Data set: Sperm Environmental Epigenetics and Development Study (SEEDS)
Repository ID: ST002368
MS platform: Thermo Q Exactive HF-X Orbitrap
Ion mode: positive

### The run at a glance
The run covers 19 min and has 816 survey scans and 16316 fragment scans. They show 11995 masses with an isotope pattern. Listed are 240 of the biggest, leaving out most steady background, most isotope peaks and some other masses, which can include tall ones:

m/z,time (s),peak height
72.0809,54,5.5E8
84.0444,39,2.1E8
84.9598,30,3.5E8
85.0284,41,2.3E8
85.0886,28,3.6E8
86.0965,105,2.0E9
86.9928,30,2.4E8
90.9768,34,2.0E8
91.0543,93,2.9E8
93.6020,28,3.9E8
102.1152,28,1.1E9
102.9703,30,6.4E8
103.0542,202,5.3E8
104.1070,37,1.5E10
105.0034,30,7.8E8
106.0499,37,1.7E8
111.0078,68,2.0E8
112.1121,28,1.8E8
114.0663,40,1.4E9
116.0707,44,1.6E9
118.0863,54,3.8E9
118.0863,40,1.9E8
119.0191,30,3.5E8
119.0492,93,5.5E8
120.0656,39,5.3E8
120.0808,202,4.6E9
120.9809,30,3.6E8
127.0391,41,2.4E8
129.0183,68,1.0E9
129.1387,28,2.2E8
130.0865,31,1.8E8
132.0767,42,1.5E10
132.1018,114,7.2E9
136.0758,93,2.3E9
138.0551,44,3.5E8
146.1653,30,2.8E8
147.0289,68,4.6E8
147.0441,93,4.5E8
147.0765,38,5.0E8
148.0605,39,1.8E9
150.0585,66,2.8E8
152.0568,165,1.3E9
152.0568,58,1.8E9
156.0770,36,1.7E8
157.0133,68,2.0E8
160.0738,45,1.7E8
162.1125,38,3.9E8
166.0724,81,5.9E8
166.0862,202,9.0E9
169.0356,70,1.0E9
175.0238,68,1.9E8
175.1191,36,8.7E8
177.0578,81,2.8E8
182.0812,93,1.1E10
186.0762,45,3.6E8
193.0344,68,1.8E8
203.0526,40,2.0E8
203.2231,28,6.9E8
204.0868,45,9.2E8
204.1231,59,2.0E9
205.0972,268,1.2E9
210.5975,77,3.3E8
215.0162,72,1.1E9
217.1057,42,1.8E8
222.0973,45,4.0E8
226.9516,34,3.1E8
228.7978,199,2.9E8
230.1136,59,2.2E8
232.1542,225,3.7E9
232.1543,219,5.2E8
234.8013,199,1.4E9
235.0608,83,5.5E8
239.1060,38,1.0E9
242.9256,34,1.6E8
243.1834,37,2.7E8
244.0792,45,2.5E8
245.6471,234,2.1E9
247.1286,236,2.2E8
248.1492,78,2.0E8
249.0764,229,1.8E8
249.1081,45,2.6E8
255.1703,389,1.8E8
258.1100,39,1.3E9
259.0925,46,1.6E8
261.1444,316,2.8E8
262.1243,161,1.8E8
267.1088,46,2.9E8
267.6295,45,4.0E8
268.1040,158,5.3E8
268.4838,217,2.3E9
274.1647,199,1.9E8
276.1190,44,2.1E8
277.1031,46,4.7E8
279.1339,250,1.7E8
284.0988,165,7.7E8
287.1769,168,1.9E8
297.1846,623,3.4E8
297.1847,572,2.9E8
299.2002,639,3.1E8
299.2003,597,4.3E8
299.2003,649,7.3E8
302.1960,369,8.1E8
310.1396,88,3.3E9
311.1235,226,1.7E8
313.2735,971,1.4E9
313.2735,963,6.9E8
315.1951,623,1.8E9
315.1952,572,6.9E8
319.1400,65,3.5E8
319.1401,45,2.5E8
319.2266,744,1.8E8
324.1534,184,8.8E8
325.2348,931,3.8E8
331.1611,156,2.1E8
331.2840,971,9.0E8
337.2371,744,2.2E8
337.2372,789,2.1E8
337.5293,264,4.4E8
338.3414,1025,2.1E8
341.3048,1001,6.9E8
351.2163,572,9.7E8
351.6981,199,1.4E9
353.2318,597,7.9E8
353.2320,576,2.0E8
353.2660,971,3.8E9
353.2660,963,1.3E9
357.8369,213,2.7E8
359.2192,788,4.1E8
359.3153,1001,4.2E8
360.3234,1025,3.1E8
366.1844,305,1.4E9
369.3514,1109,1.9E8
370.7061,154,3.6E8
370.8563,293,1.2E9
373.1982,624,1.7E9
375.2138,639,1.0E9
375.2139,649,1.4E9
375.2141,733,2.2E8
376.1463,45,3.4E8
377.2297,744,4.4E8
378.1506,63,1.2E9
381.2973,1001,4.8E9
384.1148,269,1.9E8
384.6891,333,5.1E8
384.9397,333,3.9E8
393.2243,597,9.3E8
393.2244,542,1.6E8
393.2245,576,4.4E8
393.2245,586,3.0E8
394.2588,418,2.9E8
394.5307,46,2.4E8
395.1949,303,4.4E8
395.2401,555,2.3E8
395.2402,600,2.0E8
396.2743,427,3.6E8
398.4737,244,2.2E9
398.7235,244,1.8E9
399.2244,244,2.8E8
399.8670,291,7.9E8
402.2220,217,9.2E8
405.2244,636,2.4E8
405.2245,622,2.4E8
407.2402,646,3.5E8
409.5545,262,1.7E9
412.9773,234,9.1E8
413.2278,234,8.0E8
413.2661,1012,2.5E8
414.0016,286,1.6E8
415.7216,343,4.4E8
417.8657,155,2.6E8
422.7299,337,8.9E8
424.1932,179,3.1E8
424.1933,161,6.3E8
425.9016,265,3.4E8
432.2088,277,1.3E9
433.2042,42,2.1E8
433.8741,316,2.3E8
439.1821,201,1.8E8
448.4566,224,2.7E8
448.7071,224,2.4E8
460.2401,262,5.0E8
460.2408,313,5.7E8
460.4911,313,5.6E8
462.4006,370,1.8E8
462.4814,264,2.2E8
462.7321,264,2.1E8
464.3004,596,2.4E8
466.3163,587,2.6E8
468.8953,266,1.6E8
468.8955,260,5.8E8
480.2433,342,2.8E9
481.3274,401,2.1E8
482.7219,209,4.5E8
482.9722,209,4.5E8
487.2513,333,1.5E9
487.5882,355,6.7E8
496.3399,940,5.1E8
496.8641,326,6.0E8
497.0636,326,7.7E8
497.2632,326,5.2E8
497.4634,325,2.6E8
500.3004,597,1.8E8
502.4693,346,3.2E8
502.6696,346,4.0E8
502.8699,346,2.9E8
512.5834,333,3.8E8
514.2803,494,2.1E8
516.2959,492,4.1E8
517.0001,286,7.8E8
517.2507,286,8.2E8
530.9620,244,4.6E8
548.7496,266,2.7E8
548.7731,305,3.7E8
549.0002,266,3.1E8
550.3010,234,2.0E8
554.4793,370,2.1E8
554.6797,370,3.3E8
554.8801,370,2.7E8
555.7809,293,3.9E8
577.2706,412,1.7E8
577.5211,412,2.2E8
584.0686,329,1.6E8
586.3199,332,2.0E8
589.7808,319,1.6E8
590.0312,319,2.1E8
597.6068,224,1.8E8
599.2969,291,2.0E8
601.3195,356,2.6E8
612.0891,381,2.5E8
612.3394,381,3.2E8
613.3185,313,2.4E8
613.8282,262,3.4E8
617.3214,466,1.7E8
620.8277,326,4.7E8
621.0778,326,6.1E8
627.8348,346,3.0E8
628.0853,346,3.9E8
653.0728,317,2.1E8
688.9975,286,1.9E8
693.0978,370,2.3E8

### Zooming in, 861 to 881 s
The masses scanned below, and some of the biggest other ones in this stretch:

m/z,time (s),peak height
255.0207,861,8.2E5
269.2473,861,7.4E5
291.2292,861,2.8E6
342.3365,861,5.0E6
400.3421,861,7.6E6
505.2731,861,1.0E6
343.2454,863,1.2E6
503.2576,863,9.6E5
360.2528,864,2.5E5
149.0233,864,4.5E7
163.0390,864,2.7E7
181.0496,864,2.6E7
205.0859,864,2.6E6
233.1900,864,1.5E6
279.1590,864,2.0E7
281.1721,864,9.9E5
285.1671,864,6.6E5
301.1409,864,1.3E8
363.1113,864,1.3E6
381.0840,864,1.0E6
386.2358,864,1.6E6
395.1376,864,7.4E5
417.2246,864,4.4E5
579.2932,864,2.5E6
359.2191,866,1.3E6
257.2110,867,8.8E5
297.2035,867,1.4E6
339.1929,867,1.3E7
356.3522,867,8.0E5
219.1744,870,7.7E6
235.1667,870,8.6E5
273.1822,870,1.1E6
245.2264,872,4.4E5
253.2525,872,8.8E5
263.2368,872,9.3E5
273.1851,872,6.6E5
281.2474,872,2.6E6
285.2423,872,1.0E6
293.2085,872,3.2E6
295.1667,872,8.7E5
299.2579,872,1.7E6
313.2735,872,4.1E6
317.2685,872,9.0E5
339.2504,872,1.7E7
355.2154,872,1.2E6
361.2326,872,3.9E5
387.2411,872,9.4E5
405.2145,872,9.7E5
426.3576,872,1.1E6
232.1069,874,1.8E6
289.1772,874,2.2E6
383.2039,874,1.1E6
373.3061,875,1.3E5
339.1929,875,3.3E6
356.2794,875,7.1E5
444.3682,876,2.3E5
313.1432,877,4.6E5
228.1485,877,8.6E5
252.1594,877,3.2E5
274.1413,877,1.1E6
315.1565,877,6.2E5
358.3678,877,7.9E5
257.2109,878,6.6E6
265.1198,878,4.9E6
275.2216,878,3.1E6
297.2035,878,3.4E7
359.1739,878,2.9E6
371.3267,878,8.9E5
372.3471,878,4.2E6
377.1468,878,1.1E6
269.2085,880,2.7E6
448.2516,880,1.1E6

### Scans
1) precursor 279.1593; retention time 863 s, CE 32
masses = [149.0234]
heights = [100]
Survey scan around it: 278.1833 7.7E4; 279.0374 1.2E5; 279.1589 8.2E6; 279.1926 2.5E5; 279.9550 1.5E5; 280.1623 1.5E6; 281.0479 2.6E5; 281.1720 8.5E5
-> Tentatively Dibutyl phthalate, CCCCOC(=O)c1ccccc1C(=O)OCCCC or a related isomer (C16H22O4, [M+H]+). Class: Benzene and substituted derivatives.
Chance of each structure for C16H22O4 [M+H]+:
  Dibutyl phthalate, CCCCOC(=O)c1ccccc1C(=O)OCCCC: 0.48
  Diisobutyl phthalate, CC(C)COC(=O)c1ccccc1C(=O)OCC(C)C: 0.10
  Octyl hydrogen phthalate, CCCCCCCCOC(=O)c1ccccc1C(=O)O: 0.06
  Butyl isobutyl phthalate, CCCCOC(=O)c1ccccc1C(=O)OCC(C)C: 0.05
  other: 0.31
Annotated peaks:
  149.0234: C8H5O3+

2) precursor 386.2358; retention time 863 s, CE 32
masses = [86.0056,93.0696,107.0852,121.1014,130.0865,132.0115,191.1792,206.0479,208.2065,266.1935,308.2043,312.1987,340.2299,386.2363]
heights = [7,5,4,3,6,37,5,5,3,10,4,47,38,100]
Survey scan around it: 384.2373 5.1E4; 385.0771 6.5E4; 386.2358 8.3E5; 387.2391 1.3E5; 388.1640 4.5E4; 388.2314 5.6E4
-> The ion is C20H36NO4S+.
Annotated peaks:
  86.0056: C3H4NS+
  93.0696: C7H9+
  107.0852: C8H11+
  121.1014: C9H13+
  130.0865: C6H12NO2+
  132.0115: C4H6NO2S+
  191.1792: C14H23+
  206.0479: C7H12NO4S+
  208.2065: C14H26N+
  266.1935: C16H28NS+
  308.2043: C18H30NOS+ (loss of C2H6O3)
  312.1987: C17H30NO2S+ (loss of C3H6O2)
  340.2299: C19H34NO2S+ (loss of CH2O2)
  386.2363: C20H36NO4S+ (precursor)

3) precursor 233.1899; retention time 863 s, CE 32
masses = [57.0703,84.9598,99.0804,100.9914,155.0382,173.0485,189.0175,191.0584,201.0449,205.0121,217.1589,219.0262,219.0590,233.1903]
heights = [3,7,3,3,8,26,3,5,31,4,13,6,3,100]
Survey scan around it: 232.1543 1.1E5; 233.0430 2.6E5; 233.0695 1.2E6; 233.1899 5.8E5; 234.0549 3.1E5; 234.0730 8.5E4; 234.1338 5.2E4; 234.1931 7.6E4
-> Best ion formula, uncertain: C16H25O+. This spectrum alone may not be enough to confirm it. The spectrum may be mixed.

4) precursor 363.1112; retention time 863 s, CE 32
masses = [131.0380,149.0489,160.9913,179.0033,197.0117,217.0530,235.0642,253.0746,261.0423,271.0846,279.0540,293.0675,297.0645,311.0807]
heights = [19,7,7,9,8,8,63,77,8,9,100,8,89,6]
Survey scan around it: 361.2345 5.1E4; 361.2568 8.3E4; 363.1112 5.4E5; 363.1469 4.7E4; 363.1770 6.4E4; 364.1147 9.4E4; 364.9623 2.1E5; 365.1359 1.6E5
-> Likely metal adduct ion.

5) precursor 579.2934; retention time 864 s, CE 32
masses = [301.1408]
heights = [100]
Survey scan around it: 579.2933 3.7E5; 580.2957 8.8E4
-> Appears at about the same time as scan 1, and together they fit one molecule, C16H22O4, as [M+H]+ there and [2M+Na]+ here. The ion is then C32H44NaO8+.
Annotated peaks:
  301.1408: C16H22NaO4+

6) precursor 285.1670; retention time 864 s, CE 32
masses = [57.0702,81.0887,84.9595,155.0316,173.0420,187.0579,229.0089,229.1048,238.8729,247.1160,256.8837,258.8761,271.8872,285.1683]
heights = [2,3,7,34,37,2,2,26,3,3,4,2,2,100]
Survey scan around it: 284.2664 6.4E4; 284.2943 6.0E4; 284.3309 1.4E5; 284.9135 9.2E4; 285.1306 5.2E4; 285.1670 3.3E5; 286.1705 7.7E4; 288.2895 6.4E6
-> Neutral losses: C4H8 to 229.1048. Small ions: 57.0702 C4H9+. Formula: undetermined. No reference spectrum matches.

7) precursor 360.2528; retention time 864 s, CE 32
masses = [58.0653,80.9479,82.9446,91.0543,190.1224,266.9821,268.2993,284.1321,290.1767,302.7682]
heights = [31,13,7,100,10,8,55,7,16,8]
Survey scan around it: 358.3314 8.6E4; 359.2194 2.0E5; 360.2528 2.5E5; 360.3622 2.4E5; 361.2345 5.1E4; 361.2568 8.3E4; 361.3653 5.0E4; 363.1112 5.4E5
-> Small ions: 91.0543 C7H7+, 58.0653 C3H8N+. Often a marker: 91.0543 (benzyl or tropylium); isomers are possible. Formula: undetermined. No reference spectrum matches.

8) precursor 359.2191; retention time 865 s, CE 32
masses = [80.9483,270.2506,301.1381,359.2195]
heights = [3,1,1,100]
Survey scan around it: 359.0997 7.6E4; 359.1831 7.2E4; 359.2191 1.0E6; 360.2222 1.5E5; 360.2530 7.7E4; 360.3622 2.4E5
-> Best ion formula, uncertain: C20H32NaO4+. This ion alone may not settle the call.

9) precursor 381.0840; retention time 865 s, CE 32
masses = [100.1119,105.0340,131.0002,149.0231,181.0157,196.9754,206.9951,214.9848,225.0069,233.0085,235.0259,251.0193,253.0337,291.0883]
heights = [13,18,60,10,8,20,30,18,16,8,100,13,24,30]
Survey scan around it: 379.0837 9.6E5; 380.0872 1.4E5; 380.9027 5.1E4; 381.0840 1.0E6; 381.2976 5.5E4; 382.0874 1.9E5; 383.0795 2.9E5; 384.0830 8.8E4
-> Neutral losses: C6H10O4 to 235.0259. Small ions: 100.1119 C6H14N+. Formula: undetermined. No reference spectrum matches.

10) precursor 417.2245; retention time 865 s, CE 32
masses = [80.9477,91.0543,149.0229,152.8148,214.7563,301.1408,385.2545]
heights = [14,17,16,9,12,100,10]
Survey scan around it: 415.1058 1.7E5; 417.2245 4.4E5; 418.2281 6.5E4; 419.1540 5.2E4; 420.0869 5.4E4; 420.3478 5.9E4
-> Likely formula C22H34O6 ([M+Na]+, ion C22H34NaO6+).
Annotated peaks:
  91.0543: C7H7+
  149.0229: C8H5O3+
  301.1408: C16H22NaO4+

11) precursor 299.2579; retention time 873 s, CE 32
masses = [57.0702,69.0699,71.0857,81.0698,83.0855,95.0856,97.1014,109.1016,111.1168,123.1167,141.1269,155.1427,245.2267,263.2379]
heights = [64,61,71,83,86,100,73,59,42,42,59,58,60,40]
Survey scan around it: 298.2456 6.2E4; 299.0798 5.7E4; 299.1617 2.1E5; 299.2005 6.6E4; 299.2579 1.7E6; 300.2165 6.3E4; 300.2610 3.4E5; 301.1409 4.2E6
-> The ion is C18H35O3+.
Annotated peaks:
  57.0702: C4H9+
  69.0699: C5H9+
  71.0857: C5H11+
  81.0698: C6H9+
  83.0855: C6H11+
  95.0856: C7H11+
  97.1014: C7H13+
  109.1016: C8H13+
  111.1168: C8H15+
  123.1167: C9H15+
  141.1269: C9H17O+
  155.1427: C10H19O+
  245.2267: C18H29+ (loss of 3 H2O)
  263.2379: C18H31O+ (loss of 2 H2O)

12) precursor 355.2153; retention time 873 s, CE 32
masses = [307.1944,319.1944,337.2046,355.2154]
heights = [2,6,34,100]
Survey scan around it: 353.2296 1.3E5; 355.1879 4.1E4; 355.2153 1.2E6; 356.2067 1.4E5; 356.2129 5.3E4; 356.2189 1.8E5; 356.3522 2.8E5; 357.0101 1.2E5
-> Neutral losses: H2O to 337.2046, 2 H2O to 319.1944. Formula: undetermined. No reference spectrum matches.

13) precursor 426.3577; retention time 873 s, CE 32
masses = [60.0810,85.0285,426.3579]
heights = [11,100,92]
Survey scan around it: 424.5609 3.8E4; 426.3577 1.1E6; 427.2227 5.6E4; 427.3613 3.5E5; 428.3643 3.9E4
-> The ion is C25H48NO4+.
Annotated peaks:
  60.0810: C3H10N+
  85.0285: C4H5O2+
  426.3579: C25H48NO4+ (precursor)

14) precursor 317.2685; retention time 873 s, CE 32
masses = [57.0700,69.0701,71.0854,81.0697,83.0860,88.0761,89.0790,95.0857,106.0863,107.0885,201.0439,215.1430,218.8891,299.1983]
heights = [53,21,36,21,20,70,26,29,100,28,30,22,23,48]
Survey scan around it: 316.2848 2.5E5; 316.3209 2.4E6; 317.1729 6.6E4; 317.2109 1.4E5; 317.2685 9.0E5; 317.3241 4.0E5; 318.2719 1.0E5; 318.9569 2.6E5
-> Small ions: 106.0863 C4H12NO2+, 95.0857 C7H11+, 88.0761 C4H10NO+, 83.0860 C6H11+, 81.0697 C6H9+, 71.0854 C5H11+, 69.0701 C5H9+, 57.0700 C4H9+. Formula: undetermined. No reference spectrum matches.

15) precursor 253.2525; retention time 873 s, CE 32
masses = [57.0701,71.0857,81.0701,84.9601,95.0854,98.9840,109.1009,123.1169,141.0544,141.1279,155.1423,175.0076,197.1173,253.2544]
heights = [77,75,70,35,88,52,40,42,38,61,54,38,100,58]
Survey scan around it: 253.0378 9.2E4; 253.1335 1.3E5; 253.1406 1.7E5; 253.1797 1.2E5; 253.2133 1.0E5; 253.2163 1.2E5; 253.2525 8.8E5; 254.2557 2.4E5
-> Small ions: 141.1279 C9H17O+, 123.1169 C9H15+, 109.1009 C8H13+, 95.0854 C7H11+, 81.0701 C6H9+, 71.0857 C5H11+, 57.0701 C4H9+. Formula: undetermined. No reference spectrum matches.

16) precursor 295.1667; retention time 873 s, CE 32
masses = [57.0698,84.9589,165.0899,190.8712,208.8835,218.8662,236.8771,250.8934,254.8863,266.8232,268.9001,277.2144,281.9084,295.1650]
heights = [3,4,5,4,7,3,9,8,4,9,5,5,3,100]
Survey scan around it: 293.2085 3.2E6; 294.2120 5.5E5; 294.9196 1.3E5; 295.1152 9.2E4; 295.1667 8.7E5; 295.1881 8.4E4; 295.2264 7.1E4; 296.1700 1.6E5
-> Small ions: 57.0698 C4H9+. Formula: undetermined. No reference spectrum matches.

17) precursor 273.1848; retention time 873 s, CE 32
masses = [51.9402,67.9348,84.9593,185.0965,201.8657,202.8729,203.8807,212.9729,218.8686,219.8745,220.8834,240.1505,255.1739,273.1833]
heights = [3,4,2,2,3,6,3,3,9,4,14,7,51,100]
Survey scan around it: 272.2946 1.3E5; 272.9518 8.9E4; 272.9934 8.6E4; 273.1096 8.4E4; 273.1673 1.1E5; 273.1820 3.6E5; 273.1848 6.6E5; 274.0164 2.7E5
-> Neutral losses: H2O to 255.1739. Tentative formulas, best first: C18H25O2+, score 0.90. If right, neutral C18H24O2, [M+H]+. Assuming C18H25O2+: assigned ions: 255.1739 C18H23O+, 185.0965 C13H13O+. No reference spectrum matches. The spectrum may be mixed.

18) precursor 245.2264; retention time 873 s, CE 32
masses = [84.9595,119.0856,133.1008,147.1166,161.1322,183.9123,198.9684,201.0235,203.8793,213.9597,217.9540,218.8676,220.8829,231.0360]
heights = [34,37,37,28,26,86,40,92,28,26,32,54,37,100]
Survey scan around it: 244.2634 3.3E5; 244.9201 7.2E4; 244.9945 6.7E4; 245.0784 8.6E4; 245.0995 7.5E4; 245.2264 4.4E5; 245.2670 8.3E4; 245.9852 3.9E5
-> Comes out with scan 11, which has this ion among its fragments, so it may be a piece broken off in the ion source. Without that clue: Small ions: 161.1322 C12H17+, 147.1166 C11H15+, 133.1008 C10H13+, 119.0856 C9H11+. Formula: undetermined. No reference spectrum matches. The spectrum may be mixed.

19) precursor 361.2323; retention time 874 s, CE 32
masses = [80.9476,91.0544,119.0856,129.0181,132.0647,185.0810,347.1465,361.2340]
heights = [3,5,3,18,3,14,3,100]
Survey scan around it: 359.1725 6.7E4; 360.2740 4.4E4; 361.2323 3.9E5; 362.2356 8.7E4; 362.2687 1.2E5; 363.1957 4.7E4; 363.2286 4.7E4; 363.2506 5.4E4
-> Small ions: 119.0856 C9H11+, 91.0544 C7H7+. Often a marker: 91.0544 (benzyl or tropylium); isomers are possible. Formula: undetermined. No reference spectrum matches.

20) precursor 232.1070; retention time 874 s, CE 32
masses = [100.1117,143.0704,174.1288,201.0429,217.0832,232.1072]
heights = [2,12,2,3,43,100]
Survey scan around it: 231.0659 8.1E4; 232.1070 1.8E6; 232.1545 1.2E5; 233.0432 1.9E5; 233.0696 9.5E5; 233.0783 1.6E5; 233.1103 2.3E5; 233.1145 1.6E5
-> Small ions: 100.1117 C6H14N+. Formula: undetermined. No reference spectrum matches.

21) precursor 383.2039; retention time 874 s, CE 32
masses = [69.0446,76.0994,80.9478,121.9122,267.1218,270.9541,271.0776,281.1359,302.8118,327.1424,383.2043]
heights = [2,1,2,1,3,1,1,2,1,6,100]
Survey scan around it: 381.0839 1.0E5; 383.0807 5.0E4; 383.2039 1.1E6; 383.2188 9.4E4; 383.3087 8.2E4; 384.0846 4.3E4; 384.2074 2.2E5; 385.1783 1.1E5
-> [M+Na]+ of C18H32O7; best candidate, uncertain: Tributyl citrate, CCCCOC(=O)CC(O)(CC(=O)OCCCC)C(=O)OCCCC.

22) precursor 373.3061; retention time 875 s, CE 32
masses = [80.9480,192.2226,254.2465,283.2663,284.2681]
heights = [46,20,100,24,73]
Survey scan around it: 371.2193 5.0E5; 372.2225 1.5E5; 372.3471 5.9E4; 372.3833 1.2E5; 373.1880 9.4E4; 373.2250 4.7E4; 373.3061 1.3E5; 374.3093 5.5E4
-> The ion is C20H41N2O4+. A better scan would help confirm this. The spectrum may be mixed.

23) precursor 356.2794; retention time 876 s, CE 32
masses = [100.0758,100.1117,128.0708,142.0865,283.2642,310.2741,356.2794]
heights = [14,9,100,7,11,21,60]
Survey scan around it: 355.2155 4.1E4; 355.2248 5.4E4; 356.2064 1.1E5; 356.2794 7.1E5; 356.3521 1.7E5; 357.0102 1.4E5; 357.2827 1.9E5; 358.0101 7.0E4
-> Likely 1-(3-dodecoxy-3-oxopropyl)pyrrolidine-2-carboxylic acid, CCCCCCCCCCCCOC(=O)CCN1CCCC1C(=O)O or a close isomer (C20H37NO4, [M+H]+). Class: Carboxylic acids and derivatives.
Annotated peaks:
  100.0758: C5H10NO+
  100.1117: C6H14N+
  128.0708: C6H10NO2+
  142.0865: C7H12NO2+
  283.2642: C18H35O2+ (loss of C2H3NO2)
  310.2741: C19H36NO2+ (loss of CH2O2)
  356.2794: C20H38NO4+ (precursor)

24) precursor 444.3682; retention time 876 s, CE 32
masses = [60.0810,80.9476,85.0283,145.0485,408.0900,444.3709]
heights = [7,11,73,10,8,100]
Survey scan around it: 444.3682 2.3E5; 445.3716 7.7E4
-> CAR 18:0;O, C25H49NO5, [M+H]+; acylcarnitine by its class-specific fragments.
Annotated peaks:
  60.0810: C3H10N+
  85.0283: C4H5O2+
  444.3709: C25H50NO5+ (precursor)

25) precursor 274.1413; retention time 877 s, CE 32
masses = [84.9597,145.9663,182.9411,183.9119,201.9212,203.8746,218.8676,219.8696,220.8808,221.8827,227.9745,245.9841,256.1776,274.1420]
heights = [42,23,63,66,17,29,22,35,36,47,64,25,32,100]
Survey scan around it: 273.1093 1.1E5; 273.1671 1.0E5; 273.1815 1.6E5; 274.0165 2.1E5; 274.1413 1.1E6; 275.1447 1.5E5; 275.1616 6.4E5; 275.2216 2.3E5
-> The ion is C14H21NNaO3+. This ion alone may not settle the call. Much of the strong signal is not assigned to this ion.

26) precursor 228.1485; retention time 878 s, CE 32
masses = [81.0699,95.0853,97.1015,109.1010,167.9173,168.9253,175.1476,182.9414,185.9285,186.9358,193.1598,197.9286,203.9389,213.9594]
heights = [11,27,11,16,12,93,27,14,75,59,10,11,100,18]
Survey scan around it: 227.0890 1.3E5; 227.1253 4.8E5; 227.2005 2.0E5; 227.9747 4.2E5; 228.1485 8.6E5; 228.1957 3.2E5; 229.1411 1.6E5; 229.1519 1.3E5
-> Small ions: 109.1010 C8H13+, 97.1015 C7H13+, 95.0853 C7H11+, 81.0699 C6H9+. Formula: undetermined. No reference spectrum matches. The spectrum may be mixed.

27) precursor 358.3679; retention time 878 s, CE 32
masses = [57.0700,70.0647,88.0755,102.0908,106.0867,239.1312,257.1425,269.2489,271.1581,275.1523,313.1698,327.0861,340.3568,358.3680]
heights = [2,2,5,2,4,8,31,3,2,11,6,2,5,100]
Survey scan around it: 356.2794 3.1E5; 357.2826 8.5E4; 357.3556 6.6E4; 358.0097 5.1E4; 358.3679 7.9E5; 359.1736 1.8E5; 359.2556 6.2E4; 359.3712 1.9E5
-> Likely formula C22H44O2 ([M+NH4]+, ion C22H48NO2+).

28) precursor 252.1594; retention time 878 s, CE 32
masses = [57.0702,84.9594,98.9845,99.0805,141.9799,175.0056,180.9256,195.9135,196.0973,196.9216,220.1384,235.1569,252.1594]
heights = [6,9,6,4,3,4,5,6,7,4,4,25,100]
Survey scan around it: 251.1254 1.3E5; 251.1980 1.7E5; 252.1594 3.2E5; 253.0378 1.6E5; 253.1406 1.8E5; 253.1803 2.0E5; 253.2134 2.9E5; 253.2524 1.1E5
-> [M+H]+ of C14H21NO3; best candidate, uncertain: 2,6-Di-tert-butyl-4-nitrophenol, CC(C)(C)c1cc([N+](=O)[O-])cc(C(C)(C)C)c1O.
Chance of each structure for C14H21NO3 [M+H]+:
  2,6-Di-tert-butyl-4-nitrophenol, CC(C)(C)c1cc([N+](=O)[O-])cc(C(C)(C)C)c1O: 0.66
  2,6-di(butan-2-yl)-4-nitrophenol, CCC(C)c1cc([N+](=O)[O-])cc(C(C)CC)c1O: 0.04
  other: 0.30
Annotated peaks:
  57.0702: C4H9+
  99.0805: C6H11O+
  196.0973: C10H14NO3+ (loss of C4H8)
  235.1569: C14H21NO2+•
  252.1594: C14H22NO3+ (precursor)

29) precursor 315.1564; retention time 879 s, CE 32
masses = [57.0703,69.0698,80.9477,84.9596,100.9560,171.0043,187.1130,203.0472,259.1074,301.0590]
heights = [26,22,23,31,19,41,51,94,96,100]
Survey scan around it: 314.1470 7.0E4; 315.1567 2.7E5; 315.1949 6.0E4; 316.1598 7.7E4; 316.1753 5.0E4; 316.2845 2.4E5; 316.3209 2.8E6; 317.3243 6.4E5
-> Small ions: 69.0698 C5H9+, 57.0703 C4H9+. Formula: undetermined. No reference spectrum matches.

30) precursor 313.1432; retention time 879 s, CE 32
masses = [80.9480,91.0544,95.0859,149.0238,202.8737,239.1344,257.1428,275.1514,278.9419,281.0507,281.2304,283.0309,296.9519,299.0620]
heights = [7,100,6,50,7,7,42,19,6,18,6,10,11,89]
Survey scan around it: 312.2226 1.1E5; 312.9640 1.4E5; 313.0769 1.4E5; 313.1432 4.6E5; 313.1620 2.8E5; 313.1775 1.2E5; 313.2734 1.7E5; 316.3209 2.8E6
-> Small ions: 95.0859 C7H11+, 91.0544 C7H7+. Often a marker: 91.0544 (benzyl or tropylium); isomers are possible. Formula: undetermined. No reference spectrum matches. The spectrum may be mixed.

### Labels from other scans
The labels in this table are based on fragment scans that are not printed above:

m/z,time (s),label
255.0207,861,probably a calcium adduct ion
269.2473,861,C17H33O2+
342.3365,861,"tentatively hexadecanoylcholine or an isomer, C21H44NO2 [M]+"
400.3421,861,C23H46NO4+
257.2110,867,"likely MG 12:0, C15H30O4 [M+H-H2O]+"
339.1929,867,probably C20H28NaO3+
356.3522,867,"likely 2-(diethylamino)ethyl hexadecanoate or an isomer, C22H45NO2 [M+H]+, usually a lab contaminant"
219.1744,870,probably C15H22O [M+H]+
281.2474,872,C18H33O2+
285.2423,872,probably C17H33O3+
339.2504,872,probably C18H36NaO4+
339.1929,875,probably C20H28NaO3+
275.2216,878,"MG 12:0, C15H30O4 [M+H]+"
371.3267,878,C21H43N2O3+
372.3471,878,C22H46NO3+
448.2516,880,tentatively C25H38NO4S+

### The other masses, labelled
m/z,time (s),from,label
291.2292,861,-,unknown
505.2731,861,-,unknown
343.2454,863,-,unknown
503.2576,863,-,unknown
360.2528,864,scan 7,unknown
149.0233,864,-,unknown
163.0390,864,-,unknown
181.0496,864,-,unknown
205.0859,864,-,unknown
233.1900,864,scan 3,tentatively C16H25O+ (the spectrum may be mixed)
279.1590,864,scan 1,"tentatively Dibutyl phthalate or an isomer, C16H22O4 [M+H]+, usually a lab contaminant"
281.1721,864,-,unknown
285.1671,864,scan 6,unknown
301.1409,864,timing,"probably [M+Na]+ of the molecule that gives 279.1590 (tentatively Dibutyl phthalate or an isomer), usually a lab contaminant"
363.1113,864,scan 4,probably a metal adduct ion
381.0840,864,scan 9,unknown
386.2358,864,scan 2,C20H36NO4S+
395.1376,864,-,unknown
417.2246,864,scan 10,probably C22H34O6 [M+Na]+
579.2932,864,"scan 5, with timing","probably [2M+Na]+ of the molecule that gives 279.1590 (tentatively Dibutyl phthalate or an isomer), usually a lab contaminant"
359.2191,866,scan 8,tentatively C20H32NaO4+
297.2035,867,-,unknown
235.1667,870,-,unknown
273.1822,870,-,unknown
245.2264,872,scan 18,unknown
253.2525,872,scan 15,unknown
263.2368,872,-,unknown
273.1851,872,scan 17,unknown
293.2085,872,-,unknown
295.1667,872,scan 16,unknown
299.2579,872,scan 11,C18H35O3+
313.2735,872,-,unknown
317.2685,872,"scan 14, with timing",probably [M+H]+ of the molecule that gives 339.2504 (C18H36O4)
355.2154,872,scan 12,unknown
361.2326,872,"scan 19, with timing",probably [M+2Na-H]+ of the molecule that gives 339.2504 (C18H36O4)
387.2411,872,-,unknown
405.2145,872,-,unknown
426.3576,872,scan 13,C25H48NO4+
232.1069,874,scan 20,unknown
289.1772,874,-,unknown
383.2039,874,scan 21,"tentatively Tributyl citrate, C18H32O7 [M+Na]+, usually a lab contaminant"
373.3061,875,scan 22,probably C20H41N2O4+ (the spectrum may be mixed)
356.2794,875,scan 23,"likely 1-(3-dodecoxy-3-oxopropyl)pyrrolidine-2-carboxylic acid or an isomer, C20H37NO4 [M+H]+, usually a lab contaminant"
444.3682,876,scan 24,"CAR 18:0;O, C25H49NO5 [M+H]+"
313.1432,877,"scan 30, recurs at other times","unknown (perhaps background, or a peak's tail)"
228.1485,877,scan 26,unknown
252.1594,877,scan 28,"tentatively 2,6-Di-tert-butyl-4-nitrophenol, C14H21NO3 [M+H]+, usually a lab contaminant"
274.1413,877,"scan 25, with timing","probably [M+Na]+ of the molecule that gives 252.1594 (tentatively 2,6-Di-tert-butyl-4-nitrophenol), usually a lab contaminant"
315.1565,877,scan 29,unknown
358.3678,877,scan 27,probably C22H44O2 [M+NH4]+
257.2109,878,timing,probably [M+H-H2O]+ of the molecule that gives 275.2216 (MG 12:0)
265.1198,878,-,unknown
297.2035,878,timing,probably [M+Na]+ of the molecule that gives 275.2216 (MG 12:0)
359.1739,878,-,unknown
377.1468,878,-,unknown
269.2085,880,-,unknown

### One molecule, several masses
- At 864 s, 3 masses probably come from one molecule, tentatively Dibutyl phthalate or an isomer (C16H22O4), usually a lab contaminant: 279.1590 [M+H]+, 301.1409 [M+Na]+ and 579.2932 [2M+Na]+.
- At 872 s, 3 masses probably come from one molecule, C18H36O4: 339.2504 [M+Na]+, 317.2685 [M+H]+ and 361.2326 [M+2Na-H]+.
- At 877 s, 2 masses probably come from one molecule, tentatively 2,6-Di-tert-butyl-4-nitrophenol (C14H21NO3), usually a lab contaminant: 252.1594 [M+H]+ and 274.1413 [M+Na]+.
- At 878 s, 3 masses probably come from one molecule, MG 12:0 (C15H30O4): 275.2216 [M+H]+, 297.2035 [M+Na]+ and 257.2109 [M+H-H2O]+.